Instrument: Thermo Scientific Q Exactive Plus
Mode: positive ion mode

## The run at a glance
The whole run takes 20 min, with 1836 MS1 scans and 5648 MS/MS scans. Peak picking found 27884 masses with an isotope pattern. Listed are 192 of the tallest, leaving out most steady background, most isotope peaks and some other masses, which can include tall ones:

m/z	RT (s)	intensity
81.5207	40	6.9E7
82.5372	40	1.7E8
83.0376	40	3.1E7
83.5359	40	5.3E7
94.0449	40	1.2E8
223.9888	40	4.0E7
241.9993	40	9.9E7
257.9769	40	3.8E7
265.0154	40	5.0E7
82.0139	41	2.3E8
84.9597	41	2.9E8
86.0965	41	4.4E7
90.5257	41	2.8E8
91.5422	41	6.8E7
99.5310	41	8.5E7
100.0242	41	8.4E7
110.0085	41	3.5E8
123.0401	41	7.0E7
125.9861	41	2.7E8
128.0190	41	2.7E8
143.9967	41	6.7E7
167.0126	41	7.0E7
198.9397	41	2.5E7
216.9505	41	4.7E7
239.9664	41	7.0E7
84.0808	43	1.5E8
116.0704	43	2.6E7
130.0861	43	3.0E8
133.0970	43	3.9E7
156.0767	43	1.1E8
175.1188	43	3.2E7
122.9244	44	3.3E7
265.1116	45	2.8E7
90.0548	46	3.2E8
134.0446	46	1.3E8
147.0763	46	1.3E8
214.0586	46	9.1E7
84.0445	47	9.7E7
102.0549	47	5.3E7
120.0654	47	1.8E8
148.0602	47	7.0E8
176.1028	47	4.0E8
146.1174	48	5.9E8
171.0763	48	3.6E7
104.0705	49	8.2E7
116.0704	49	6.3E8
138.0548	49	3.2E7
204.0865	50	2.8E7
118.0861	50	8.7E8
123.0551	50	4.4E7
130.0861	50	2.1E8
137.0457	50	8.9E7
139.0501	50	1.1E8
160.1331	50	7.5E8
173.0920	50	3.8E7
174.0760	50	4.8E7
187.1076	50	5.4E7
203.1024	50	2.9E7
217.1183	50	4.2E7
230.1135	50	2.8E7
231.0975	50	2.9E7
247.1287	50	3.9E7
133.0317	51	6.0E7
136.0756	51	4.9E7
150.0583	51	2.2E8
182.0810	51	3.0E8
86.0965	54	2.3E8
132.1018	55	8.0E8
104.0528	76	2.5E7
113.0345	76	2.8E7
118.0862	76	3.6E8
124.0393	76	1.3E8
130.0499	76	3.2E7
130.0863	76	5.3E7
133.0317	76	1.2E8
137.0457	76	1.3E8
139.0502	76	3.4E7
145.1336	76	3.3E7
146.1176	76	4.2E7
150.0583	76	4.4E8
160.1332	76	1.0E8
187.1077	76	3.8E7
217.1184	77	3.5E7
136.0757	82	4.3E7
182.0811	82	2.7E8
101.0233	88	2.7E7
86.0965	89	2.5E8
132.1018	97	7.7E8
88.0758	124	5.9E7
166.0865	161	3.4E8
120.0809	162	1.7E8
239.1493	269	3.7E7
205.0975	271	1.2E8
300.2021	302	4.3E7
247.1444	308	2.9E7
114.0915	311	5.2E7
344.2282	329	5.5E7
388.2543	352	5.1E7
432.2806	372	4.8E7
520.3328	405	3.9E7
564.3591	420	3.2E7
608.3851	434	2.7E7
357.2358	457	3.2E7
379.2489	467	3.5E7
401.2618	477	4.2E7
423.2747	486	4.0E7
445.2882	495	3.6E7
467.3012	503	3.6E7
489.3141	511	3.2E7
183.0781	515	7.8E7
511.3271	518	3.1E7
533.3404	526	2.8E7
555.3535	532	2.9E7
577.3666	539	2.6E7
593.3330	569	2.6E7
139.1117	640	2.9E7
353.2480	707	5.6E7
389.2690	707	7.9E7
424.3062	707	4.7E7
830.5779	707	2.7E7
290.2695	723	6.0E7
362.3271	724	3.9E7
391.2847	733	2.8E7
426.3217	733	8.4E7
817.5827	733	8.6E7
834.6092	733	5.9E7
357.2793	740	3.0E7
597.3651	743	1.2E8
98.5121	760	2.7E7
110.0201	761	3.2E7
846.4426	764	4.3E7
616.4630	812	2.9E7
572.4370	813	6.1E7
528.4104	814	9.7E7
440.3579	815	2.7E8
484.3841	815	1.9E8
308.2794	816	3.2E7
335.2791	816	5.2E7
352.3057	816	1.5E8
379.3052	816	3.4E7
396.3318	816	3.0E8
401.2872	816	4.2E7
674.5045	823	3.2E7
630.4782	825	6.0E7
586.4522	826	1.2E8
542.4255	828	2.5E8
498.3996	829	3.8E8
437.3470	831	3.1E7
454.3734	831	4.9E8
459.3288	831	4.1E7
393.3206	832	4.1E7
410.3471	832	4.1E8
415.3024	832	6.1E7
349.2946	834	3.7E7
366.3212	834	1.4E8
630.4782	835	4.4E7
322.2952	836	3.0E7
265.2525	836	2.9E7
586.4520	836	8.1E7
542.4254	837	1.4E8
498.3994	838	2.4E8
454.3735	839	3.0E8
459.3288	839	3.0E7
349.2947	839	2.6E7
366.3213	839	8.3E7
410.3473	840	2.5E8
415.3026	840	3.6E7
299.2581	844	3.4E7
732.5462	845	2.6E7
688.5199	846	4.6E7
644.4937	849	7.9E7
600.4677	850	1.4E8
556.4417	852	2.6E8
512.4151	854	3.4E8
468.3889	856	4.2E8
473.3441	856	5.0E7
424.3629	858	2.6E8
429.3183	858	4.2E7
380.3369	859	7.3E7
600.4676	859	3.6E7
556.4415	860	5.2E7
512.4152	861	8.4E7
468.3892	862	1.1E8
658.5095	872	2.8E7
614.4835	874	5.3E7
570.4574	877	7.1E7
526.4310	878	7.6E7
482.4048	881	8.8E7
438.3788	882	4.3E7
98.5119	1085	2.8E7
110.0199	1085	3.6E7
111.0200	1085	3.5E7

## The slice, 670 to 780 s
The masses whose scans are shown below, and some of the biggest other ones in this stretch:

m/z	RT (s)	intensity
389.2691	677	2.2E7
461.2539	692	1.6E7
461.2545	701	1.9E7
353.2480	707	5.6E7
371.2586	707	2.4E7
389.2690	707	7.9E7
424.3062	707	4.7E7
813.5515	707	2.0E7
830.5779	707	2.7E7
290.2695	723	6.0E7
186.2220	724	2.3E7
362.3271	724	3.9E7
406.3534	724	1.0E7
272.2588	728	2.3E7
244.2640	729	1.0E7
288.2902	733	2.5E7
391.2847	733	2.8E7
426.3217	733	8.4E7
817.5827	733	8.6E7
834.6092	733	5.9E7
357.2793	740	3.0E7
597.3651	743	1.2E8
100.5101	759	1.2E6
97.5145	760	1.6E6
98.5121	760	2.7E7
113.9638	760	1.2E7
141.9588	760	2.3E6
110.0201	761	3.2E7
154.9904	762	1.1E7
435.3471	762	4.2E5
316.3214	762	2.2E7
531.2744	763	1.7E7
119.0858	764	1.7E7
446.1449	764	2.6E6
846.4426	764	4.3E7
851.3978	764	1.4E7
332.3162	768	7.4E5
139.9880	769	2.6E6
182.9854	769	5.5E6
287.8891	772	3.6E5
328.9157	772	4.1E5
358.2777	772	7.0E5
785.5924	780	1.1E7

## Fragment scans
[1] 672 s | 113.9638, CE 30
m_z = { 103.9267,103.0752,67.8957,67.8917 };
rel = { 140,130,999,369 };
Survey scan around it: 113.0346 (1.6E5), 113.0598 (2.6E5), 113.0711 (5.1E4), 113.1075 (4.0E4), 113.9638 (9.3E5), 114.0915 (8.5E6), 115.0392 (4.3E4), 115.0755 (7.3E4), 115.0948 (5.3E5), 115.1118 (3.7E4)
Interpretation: Reads as inorganic or metal-containing ion. The spectrum may be mixed.

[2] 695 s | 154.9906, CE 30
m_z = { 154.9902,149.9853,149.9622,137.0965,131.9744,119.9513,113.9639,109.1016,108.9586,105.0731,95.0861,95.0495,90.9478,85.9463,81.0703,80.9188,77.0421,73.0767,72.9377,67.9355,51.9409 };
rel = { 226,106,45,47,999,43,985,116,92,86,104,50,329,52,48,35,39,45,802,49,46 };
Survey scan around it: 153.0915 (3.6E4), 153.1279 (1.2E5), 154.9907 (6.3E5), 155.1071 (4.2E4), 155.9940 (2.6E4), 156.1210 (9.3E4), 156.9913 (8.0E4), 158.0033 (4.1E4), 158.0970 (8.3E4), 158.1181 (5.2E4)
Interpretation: Reads as inorganic or metal-containing ion.

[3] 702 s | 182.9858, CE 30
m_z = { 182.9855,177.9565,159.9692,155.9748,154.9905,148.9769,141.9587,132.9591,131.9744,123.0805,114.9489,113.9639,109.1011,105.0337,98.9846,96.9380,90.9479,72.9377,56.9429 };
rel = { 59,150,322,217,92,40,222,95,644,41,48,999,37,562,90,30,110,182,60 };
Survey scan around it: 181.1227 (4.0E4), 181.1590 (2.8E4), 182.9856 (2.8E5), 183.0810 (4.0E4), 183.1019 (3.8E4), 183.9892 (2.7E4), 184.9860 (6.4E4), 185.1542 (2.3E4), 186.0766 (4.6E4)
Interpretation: Reads as inorganic or metal-containing ion.

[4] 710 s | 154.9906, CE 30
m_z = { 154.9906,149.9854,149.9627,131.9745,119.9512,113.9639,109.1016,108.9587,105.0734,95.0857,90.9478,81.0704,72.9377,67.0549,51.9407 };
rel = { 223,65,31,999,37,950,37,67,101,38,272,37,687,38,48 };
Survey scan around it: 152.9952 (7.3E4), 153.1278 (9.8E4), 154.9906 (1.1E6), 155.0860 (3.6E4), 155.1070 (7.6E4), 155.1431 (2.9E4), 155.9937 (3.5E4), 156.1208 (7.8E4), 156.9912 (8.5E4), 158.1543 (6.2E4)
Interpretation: Reads as inorganic or metal-containing ion.

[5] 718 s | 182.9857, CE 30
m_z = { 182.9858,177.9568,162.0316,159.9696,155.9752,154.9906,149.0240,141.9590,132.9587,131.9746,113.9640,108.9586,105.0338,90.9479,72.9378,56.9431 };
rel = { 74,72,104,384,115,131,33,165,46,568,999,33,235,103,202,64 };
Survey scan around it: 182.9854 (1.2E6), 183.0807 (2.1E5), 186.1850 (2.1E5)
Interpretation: Reads as inorganic or metal-containing ion.

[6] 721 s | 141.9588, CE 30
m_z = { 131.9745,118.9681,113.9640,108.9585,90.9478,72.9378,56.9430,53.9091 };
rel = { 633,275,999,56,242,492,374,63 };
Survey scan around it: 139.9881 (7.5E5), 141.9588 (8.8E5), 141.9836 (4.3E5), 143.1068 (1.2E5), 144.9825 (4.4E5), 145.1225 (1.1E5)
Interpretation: Reads as inorganic or metal-containing ion.

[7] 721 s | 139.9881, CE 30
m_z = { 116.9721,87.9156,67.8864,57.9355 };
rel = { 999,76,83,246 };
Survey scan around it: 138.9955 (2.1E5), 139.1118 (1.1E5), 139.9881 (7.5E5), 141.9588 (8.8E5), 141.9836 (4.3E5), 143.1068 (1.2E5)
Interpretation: Reads as inorganic or metal-containing ion. A better scan would help confirm this.

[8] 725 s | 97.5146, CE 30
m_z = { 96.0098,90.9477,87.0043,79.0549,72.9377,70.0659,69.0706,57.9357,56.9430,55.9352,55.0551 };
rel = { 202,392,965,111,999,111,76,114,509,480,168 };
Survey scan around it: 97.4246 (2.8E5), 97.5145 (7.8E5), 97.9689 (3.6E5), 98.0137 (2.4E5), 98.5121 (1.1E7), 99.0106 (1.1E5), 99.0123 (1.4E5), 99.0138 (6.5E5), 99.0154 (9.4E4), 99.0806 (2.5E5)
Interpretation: No annotation. The spectrum may be mixed.

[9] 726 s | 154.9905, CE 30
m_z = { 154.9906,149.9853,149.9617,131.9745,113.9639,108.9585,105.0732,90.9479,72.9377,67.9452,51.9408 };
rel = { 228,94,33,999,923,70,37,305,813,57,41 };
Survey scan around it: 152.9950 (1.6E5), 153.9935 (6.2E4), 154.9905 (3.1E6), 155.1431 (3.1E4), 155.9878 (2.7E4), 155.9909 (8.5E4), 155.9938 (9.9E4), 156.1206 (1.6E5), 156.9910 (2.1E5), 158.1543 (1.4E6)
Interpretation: Reads as inorganic or metal-containing ion.

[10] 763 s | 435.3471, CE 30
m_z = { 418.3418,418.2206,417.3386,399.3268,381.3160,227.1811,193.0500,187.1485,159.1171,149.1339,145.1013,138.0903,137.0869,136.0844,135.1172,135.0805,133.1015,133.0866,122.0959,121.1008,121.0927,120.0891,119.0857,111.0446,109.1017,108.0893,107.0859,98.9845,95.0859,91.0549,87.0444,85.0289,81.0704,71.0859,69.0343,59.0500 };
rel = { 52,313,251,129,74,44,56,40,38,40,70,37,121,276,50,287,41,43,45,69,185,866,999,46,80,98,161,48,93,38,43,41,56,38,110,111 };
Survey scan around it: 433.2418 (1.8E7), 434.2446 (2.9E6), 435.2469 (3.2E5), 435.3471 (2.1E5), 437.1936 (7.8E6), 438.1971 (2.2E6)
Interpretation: Ion formula C27H47O4+; adduct and structure open.
Chance of each structure for C27H46O4 [M+H]+:
- cholest-7-en-3beta,5alpha,6alpha,9alpha-tetrol, CC(C)CCCC(C)C1CCC2C3=CC(O)C4(O)CC(O)CCC4(C)C3(O)CCC21C, p=0.04
- CC(C)CCCC(C)C1CCC(C2=CC(O)C3CC(O)CCC3(C)C2=O)C1(C)CCO, p=0.04
- CC(C)CCCC(C)C1CCC2C3CC=C4CC(O)C(O)C(O)(O)C4(C)C3CCC12C, p=0.03
- something else, p=0.89
Peaks:
- 417.3386 C27H45O3+ (H2O lost)
- 399.3268 C27H43O2+ (2 H2O lost)
- 381.3160 C27H41O+ (3 H2O lost)
- 145.1013 C11H13+
- 135.1172 C10H15+
- 135.0805 C9H11O+
- 133.1015 C10H13+
- 121.1008 C9H13+
- 119.0857 C9H11+
- 111.0446 C6H7O2+
- 109.1017 C8H13+
- 107.0859 C8H11+
- 95.0859 C7H11+
- 87.0444 C4H7O2+
- 85.0289 C4H5O2+
- 81.0704 C6H9+
- 69.0343 C4H5O+
- 59.0500 C3H7O+

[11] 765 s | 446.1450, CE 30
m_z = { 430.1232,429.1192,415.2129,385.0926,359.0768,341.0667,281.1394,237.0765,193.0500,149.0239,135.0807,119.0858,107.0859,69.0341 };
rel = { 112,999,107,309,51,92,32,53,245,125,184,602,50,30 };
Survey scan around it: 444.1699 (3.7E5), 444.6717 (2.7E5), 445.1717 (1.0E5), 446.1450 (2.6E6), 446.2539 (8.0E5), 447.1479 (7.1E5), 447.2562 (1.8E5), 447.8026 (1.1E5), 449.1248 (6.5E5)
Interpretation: Ion formula C22H24NO9+; adduct and structure open. Another ion of the same compound would help confirm this.
Peaks:
- 429.1192 C22H21O9+ (NH3 lost)
- 385.0926 C20H17O8+ (C2H7NO lost)
- 359.0768 C18H15O8+ (C4H9NO lost)
- 341.0667 C18H13O7+ (C4H11NO2 lost)
- 237.0765 C12H13O5+
- 193.0500 C10H9O4+
- 149.0239 C8H5O3+
- 135.0807 C9H11O+
- 119.0858 C9H11+
- 107.0859 C8H11+

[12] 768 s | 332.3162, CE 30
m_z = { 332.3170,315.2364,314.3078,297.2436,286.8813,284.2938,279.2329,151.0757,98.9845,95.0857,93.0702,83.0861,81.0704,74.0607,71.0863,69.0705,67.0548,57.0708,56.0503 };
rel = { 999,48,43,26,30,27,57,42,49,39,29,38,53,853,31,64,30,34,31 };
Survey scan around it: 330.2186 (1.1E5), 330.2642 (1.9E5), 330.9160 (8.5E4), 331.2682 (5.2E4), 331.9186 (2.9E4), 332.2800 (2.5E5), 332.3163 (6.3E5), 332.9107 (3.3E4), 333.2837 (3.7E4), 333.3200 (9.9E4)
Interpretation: Ion C19H42NO3+, likely [M+H]+ of C19H41NO3; structure open.
Peaks:
- 332.3170 C19H42NO3+ (precursor)
- 95.0857 C7H11+
- 83.0861 C6H11+
- 81.0704 C6H9+
- 74.0607 C3H8NO+
- 69.0705 C5H9+

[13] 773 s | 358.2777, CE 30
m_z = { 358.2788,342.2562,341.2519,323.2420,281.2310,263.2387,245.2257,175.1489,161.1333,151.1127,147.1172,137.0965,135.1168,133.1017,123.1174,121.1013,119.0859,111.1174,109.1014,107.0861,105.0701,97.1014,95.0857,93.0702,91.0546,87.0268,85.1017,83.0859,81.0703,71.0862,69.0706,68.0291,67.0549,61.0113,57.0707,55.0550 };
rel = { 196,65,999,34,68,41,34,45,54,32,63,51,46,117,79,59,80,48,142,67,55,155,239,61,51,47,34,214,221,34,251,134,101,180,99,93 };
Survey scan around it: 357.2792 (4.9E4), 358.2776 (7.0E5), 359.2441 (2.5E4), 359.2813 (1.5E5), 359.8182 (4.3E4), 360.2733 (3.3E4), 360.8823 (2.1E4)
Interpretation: Level 4: C20H39NO2S | [M+H]+.
Peaks:
- 358.2788 C20H40NO2S+ (precursor)
- 341.2519 C20H37O2S+ (NH3 lost)
- 281.2310 C18H33S+ (C2H7NO2 lost)
- 175.1489 C13H19+
- 161.1333 C12H17+
- 147.1172 C11H15+
- 137.0965 C9H13O+
- 135.1168 C10H15+
- 133.1017 C10H13+
- 123.1174 C9H15+
- 121.1013 C9H13+
- 119.0859 C9H11+
- 111.1174 C8H15+
- 109.1014 C8H13+
- 107.0861 C8H11+
- 105.0701 C8H9+
- 97.1014 C7H13+
- 95.0857 C7H11+
- 93.0702 C7H9+
- 91.0546 C7H7+
- 87.0268 C4H7S+
- 83.0859 C6H11+
- 81.0703 C6H9+
- 69.0706 C5H9+
- 67.0549 C5H7+
- 61.0113 C2H5S+
- 57.0707 C4H9+
- 55.0550 C4H7+

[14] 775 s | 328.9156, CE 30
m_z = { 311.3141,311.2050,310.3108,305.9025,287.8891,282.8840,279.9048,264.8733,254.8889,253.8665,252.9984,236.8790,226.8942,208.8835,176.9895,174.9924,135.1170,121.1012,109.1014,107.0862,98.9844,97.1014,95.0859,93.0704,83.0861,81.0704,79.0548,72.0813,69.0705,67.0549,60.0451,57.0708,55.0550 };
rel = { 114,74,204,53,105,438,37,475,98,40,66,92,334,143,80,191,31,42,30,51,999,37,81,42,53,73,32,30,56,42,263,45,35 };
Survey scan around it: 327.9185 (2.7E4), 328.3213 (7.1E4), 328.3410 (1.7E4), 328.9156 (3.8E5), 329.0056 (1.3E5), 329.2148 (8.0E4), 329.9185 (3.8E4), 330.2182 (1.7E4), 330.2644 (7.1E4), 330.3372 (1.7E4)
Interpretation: Reads as inorganic or metal-containing ion.

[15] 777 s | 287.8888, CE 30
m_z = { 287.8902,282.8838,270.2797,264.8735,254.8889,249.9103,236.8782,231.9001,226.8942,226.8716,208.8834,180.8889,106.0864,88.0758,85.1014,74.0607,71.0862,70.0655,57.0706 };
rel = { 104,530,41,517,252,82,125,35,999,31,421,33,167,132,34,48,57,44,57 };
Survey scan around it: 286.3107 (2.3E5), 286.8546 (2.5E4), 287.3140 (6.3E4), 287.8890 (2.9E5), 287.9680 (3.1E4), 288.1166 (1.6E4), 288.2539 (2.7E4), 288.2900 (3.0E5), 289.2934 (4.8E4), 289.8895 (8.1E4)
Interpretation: Reads as inorganic or metal-containing ion. The spectrum may be mixed.

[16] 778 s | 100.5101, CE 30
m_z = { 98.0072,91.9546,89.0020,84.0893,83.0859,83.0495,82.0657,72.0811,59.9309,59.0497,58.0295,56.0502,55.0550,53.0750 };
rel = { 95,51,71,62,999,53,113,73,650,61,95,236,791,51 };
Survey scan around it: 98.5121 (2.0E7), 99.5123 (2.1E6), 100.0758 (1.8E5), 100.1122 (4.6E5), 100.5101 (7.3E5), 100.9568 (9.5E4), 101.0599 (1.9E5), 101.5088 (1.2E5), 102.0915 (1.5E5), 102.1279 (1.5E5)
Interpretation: No annotation. The spectrum may be mixed.

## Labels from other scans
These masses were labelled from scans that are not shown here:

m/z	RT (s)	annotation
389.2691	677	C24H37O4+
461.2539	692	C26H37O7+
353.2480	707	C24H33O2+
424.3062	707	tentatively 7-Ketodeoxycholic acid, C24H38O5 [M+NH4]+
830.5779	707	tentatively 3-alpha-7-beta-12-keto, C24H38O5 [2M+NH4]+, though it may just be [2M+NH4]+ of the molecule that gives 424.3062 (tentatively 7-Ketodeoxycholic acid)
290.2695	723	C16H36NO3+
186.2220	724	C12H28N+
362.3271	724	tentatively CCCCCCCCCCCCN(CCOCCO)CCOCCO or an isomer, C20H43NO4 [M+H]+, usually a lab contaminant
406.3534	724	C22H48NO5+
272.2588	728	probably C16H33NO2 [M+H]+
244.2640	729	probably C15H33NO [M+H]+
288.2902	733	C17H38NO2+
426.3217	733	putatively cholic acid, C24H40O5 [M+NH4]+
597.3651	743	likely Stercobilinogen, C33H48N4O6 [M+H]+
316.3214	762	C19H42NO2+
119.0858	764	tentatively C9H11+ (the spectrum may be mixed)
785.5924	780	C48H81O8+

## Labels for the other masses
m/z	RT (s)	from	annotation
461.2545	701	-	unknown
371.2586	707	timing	probably [M+H-2H2O]+ of the molecule that gives 424.3062 (tentatively 7-Ketodeoxycholic acid)
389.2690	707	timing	probably [M+H-H2O]+ of the molecule that gives 424.3062 (tentatively 7-Ketodeoxycholic acid)
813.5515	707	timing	probably [2M+H]+ of the molecule that gives 424.3062 (tentatively 7-Ketodeoxycholic acid)
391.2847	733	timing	probably [M+H-H2O]+ of the molecule that gives 426.3217 (putatively cholic acid)
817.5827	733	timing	probably [2M+H]+ of the molecule that gives 426.3217 (putatively cholic acid)
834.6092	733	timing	probably [2M+NH4]+ of the molecule that gives 426.3217 (putatively cholic acid)
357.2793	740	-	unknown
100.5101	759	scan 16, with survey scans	probably an isotope peak of 98.5121
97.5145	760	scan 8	unknown
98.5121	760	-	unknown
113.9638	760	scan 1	probably an inorganic or metal-containing ion
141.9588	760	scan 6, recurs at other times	probably an inorganic or metal-containing ion (perhaps background, or a peak's tail)
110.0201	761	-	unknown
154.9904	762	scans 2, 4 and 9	probably an inorganic or metal-containing ion
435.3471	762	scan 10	C27H47O4+
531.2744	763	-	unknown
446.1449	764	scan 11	probably C22H24NO9+
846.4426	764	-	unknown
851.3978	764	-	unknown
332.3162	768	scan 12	probably C19H41NO3 [M+H]+
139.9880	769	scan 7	probably an inorganic or metal-containing ion
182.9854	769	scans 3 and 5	probably an inorganic or metal-containing ion
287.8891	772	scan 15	probably an inorganic or metal-containing ion
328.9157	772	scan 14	probably an inorganic or metal-containing ion
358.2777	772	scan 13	probably C20H39NO2S [M+H]+

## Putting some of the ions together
- At 707 s, 4 masses probably come from one molecule, tentatively 7-Ketodeoxycholic acid (C24H38O5): 424.3062 [M+NH4]+, 389.2690 [M+H-H2O]+, 371.2586 [M+H-2H2O]+ and 813.5515 [2M+H]+.
- At 733 s, 4 masses probably come from one molecule, putatively cholic acid (C24H40O5): 426.3217 [M+NH4]+, 391.2847 [M+H-H2O]+, 817.5827 [2M+H]+ and 834.6092 [2M+NH4]+.